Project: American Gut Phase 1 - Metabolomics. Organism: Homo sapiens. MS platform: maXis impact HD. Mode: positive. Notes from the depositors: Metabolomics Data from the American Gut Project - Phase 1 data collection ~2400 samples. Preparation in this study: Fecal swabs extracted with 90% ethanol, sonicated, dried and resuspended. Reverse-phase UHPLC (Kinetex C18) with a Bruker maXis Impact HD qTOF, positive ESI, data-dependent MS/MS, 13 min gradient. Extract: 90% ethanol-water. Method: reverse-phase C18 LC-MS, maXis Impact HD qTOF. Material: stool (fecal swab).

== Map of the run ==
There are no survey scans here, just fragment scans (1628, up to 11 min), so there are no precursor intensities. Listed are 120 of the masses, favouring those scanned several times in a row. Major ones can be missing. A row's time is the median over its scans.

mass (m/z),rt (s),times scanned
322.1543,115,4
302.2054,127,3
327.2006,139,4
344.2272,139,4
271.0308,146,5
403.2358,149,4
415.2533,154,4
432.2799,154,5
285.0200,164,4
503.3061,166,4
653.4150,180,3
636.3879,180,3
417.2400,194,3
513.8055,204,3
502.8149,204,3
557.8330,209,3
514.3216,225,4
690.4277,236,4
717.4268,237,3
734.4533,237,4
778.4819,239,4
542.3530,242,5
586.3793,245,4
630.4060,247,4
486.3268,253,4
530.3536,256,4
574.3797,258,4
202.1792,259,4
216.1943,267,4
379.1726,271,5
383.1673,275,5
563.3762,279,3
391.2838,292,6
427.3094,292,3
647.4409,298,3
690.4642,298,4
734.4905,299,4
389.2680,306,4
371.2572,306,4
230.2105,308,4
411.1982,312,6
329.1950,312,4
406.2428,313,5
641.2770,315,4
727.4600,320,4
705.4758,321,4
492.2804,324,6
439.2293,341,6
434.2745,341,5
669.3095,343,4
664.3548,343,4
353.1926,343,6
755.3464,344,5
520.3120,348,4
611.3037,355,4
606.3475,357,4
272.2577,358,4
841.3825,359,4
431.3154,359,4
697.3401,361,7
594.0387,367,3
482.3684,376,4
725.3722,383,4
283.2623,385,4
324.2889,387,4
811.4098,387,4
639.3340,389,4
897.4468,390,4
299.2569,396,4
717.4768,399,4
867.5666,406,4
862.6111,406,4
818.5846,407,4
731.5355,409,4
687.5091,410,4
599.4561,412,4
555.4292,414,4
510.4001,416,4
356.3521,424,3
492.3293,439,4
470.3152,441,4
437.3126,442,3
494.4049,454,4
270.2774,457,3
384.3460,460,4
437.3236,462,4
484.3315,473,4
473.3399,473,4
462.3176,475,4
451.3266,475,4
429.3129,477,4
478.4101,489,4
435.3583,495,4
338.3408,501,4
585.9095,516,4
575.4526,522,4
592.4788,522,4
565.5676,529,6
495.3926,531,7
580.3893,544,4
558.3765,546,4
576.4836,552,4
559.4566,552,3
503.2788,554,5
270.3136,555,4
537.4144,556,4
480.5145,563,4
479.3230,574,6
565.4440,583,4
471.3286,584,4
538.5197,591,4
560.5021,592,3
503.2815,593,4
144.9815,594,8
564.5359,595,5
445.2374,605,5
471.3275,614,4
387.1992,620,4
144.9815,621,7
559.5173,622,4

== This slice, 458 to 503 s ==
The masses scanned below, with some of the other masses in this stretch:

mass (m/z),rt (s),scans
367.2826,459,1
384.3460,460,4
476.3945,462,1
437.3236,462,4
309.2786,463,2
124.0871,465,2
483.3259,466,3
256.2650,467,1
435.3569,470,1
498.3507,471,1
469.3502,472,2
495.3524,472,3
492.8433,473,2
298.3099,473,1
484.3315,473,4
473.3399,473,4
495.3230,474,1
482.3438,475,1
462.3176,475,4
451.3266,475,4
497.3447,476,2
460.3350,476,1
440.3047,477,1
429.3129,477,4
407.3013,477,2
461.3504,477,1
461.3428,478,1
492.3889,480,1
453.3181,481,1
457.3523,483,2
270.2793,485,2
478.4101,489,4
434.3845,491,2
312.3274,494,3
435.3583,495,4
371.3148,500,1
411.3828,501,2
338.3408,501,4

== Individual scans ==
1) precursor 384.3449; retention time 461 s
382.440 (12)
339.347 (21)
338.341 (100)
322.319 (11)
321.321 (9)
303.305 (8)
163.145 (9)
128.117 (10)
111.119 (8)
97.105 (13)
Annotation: Composition C23H46NO3+; not identified further. This scan alone may not settle the call. Estimated probability 0.95.
Peaks: 303.305 C22H39+ | 338.341 C22H44NO+ loss of CH2O2

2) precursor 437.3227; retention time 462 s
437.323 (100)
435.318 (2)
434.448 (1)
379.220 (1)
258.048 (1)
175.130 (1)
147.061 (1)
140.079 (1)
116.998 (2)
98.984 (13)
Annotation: Tentative composition C24H46NaO5+. Another ion of the same compound would help confirm this. Estimated probability 0.63.

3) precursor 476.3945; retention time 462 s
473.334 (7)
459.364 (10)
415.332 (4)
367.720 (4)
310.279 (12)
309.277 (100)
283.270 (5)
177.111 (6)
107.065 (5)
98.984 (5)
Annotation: Tentative composition C26H54NO6+. This scan alone may not settle the call. Some main peaks are unassigned, so the spectrum may be mixed.

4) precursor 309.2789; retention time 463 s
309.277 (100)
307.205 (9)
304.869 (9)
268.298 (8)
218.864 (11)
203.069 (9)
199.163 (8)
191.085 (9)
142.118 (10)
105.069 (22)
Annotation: Ion C20H37O2+, likely [M+H]+ of C20H36O2; structure open.

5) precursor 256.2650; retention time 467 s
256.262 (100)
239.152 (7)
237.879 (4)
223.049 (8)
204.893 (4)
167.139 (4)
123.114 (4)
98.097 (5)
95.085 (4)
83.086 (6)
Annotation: Tentative composition C16H34NO+. This scan alone may not settle the call.

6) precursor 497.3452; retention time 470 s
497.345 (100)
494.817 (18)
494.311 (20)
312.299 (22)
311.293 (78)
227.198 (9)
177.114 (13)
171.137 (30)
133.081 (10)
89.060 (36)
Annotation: Tentative composition C28H49O7+. This scan alone may not settle the call. Estimated probability 0.70.
Peaks: 171.137 C10H19O2+ | 311.293 C20H39O2+ | 497.345 C28H49O7+ (precursor)

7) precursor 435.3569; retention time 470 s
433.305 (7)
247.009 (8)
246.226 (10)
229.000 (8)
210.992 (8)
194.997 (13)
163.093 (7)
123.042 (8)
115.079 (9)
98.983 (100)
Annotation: [M+H]+ of C24H51O4P; best candidate, uncertain: Tris(2-ethylhexyl)phosphate, CCCCC(CC)COP(=O)(OCC(CC)CCCC)OCC(CC)CCCC. Estimated probability 0.61. Likely class: Organic phosphoric acids and derivatives. This scan alone may not settle the call.
Peaks: 98.983 H4O4P+
Candidates for C24H51O4P [M+H]+, with the chance of each: Tris(2-ethylhexyl)phosphate, CCCCC(CC)COP(=O)(OCC(CC)CCCC)OCC(CC)CCCC 0.61 | dodecyl dihexyl phosphate, CCCCCCCCCCCCOP(=O)(OCCCCCC)OCCCCCC 0.07 | trioctyl phosphate, CCCCCCCCOP(=O)(OCCCCCCCC)OCCCCCCCC 0.05 | didodecyl hydrogen phosphate, CCCCCCCCCCCCOP(=O)(O)OCCCCCCCCCCCC 0.03 | none of these 0.24

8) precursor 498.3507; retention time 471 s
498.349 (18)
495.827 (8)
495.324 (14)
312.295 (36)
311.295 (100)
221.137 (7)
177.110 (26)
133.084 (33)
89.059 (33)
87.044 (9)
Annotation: Small ions: 89.059 C4H9O2+, 87.044 C4H7O2+. Often a marker: 89.059 (polyethylene glycol unit); isomers are possible.

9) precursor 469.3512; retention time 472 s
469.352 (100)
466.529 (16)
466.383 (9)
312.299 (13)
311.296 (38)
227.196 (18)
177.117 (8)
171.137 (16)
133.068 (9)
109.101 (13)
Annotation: Tentative composition C27H49O6+. This scan alone may not settle the call.

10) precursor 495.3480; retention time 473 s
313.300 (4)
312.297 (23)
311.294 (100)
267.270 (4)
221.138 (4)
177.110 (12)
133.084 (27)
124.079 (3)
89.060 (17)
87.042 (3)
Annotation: Tentative composition C32H47O4+. This scan alone may not settle the call. Estimated probability 0.79.
Peaks: 311.294 C20H39O2+

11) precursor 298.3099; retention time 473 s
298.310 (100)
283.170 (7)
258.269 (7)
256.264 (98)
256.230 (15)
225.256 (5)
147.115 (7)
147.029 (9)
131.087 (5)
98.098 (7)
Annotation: Ion C19H40NO+, likely [M+H]+ of C19H39NO; structure open. Estimated probability 0.85.
Peaks: 225.256 C16H33+ loss of C3H7NO | 256.264 C16H34NO+ loss of C3H6 | 298.310 C19H40NO+ (precursor)
Candidates for C19H39NO [M+H]+, with the chance of each: Hexadecanoic acid propylamide, CCCCCCCCCCCCCCCC(=O)NCCC 0.11 | Palmitoylisopropylamide, CCCCCCCCCCCCCCCC(=O)NC(C)C 0.06 | none of these 0.83

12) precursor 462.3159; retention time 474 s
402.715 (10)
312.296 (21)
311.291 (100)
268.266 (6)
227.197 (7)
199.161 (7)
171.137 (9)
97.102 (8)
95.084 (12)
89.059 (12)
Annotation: Small ions: 97.102 C7H13+, 89.059 C4H9O2+.

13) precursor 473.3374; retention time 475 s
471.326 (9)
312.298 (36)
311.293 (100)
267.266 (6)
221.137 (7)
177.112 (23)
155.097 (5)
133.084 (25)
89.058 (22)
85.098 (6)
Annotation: Tentative composition C31H46NaO2+. This scan alone may not settle the call.

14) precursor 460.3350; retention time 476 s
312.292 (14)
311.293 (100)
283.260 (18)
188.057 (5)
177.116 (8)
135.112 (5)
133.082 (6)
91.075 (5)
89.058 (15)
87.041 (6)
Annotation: Small ions: 135.112 C5H15N2O2+, 91.075 C4H11O2+.

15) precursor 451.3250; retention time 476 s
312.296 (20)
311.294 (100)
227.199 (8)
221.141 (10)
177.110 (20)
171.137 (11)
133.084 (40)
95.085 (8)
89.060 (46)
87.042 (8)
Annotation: Small ions: 95.085 C7H11+, 89.060 C4H9O2+. Often a marker: 89.060 (polyethylene glycol unit); isomers are possible.

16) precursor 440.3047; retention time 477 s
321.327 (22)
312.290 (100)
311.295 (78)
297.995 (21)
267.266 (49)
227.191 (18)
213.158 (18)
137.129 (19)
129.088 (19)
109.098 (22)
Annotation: Unassigned.

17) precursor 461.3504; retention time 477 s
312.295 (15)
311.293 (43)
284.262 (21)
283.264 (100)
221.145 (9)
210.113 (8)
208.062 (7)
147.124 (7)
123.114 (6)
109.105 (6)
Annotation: Tentative composition C25H49O7+. This scan alone may not settle the call. Estimated probability 0.69.
Peaks: 283.264 C18H35O2+ | 311.293 C20H39O2+

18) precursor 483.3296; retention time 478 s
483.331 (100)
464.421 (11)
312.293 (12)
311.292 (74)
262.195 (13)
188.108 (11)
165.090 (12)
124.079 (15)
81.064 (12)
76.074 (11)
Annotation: Tentative composition C25H48NaO7+. Another ion of the same compound would help confirm this.

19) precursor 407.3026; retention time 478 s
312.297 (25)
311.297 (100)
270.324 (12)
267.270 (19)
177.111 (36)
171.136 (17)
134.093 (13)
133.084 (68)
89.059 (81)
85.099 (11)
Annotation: Tentative composition C21H43O7+. This scan alone may not settle the call.

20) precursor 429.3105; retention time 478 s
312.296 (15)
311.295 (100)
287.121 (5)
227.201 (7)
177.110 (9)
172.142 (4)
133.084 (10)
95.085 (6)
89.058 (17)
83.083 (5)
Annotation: Tentative composition C26H41N2O3+. This scan alone may not settle the call.

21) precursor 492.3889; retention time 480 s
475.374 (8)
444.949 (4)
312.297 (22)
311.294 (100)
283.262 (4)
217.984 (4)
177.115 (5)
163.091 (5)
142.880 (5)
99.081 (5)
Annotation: Tentative composition C26H54NO7+. Another ion of the same compound would help confirm this. Estimated probability 0.79.
Peaks: 99.081 C6H11O+ | 283.262 C18H35O2+ | 311.294 C20H39O2+

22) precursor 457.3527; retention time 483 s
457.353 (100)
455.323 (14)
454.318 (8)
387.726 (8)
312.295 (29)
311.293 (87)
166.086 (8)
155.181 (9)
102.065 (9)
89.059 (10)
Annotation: Tentative composition C26H49O6+. This scan alone may not settle the call. Estimated probability 0.77.
Peaks: 311.293 C20H39O2+ | 457.353 C26H49O6+ (precursor)

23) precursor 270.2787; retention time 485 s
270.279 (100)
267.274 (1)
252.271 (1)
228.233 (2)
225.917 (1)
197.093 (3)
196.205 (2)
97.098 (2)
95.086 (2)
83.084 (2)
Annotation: Tentative composition C17H36NO+.

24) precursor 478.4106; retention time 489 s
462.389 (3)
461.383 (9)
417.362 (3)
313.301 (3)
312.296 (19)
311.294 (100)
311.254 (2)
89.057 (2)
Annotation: Composition C26H56NO6+; not identified further. Some main peaks are unassigned, so the spectrum may be mixed.

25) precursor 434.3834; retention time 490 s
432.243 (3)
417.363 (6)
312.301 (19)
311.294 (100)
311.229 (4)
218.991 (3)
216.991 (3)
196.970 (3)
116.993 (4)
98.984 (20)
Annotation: Composition C24H52NO5+; not identified further. Some main peaks are unassigned, so the spectrum may be mixed.

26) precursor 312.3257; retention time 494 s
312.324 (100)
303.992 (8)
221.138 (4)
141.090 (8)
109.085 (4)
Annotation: Tentative composition C20H42NO+. This scan alone may not settle the call.

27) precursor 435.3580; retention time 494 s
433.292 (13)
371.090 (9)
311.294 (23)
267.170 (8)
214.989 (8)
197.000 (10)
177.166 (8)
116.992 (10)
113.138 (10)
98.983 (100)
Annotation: [M+H]+ of C24H51O4P; best candidate, uncertain: Tris(2-ethylhexyl)phosphate, CCCCC(CC)COP(=O)(OCC(CC)CCCC)OCC(CC)CCCC. Estimated probability 0.62. Likely class: Organic phosphoric acids and derivatives. This scan alone may not settle the call.
Peaks: 98.983 H4O4P+
Candidates for C24H51O4P [M+H]+, with the chance of each: Tris(2-ethylhexyl)phosphate, CCCCC(CC)COP(=O)(OCC(CC)CCCC)OCC(CC)CCCC 0.62 | dodecyl dihexyl phosphate, CCCCCCCCCCCCOP(=O)(OCCCCCC)OCCCCCC 0.07 | trioctyl phosphate, CCCCCCCCOP(=O)(OCCCCCCCC)OCCCCCCCC 0.05 | didodecyl hydrogen phosphate, CCCCCCCCCCCCOP(=O)(O)OCCCCCCCCCCCC 0.03 | none of these 0.23

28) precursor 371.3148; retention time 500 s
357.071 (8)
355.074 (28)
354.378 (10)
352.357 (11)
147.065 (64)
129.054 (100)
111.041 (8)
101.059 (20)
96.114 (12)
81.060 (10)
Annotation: [M+H]+ of C22H42O4; a weak lead is Di(2-ethylhexyl) adipate, CCCCC(CC)COC(=O)CCCCC(=O)OCC(CC)CCCC or something close to it. Estimated probability 0.59. Likely class: Fatty Acyls.
Peaks: 101.059 C5H9O2+ | 129.054 C6H9O3+ | 147.065 C6H11O4+
Candidates for C22H42O4 [M+H]+, with the chance of each: Di(2-ethylhexyl) adipate, CCCCC(CC)COC(=O)CCCCC(=O)OCC(CC)CCCC 0.46 | Dioctyl adipate, CCCCCCCCOC(=O)CCCCC(=O)OCCCCCCCC 0.10 | dioctan-2-yl hexanedioate, CCCCCCC(C)OC(=O)CCCCC(=O)OC(C)CCCCCC 0.03 | none of these 0.41

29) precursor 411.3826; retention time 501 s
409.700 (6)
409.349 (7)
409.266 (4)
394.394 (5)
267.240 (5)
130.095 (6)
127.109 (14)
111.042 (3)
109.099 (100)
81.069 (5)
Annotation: Tentative composition C26H51O3+. This scan alone may not settle the call. Some main peaks are unassigned, so the spectrum may be mixed.

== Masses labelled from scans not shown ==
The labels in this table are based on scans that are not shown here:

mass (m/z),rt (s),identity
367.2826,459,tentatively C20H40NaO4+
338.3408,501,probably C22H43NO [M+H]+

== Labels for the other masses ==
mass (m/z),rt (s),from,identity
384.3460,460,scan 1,probably C23H46NO3+
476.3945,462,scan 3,tentatively C26H54NO6+ (the spectrum may be mixed)
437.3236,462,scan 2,tentatively C24H46NaO5+
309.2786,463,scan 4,probably C20H36O2 [M+H]+
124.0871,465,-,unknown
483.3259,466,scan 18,tentatively C25H48NaO7+
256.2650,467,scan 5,tentatively C16H34NO+
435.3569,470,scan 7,"tentatively Tris(2-ethylhexyl)phosphate, C24H51O4P [M+H]+, usually a lab contaminant"
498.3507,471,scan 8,unknown
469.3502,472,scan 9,tentatively C27H49O6+
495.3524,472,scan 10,"tentatively C32H47O4+, in a PEG-type series, so probably a contaminant"
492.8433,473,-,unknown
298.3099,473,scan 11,probably C19H39NO [M+H]+
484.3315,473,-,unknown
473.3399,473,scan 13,"tentatively C31H46NaO2+, in a PEG-type series, so probably a contaminant"
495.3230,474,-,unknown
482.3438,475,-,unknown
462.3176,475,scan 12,unknown
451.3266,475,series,"probably a PEG-type polymer or detergent, one of a series 44.026 Da apart in neutral mass"
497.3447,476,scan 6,tentatively C28H49O7+
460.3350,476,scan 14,unknown
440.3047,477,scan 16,unknown
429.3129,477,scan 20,tentatively C26H41N2O3+
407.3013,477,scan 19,"tentatively C21H43O7+, in a PEG-type series, so probably a contaminant"
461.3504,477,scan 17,tentatively C25H49O7+
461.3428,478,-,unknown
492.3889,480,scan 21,tentatively C26H54NO7+
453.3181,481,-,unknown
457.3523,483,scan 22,tentatively C26H49O6+
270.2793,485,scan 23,tentatively C17H36NO+
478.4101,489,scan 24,probably C26H56NO6+ (the spectrum may be mixed)
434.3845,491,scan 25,probably C24H52NO5+ (the spectrum may be mixed)
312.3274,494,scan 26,tentatively C20H42NO+
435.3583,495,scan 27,"tentatively Tris(2-ethylhexyl)phosphate, C24H51O4P [M+H]+, usually a lab contaminant"
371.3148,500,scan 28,"tentatively Di(2-ethylhexyl) adipate or an isomer, C22H42O4 [M+H]+, usually a lab contaminant"
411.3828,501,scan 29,tentatively C26H51O3+ (the spectrum may be mixed)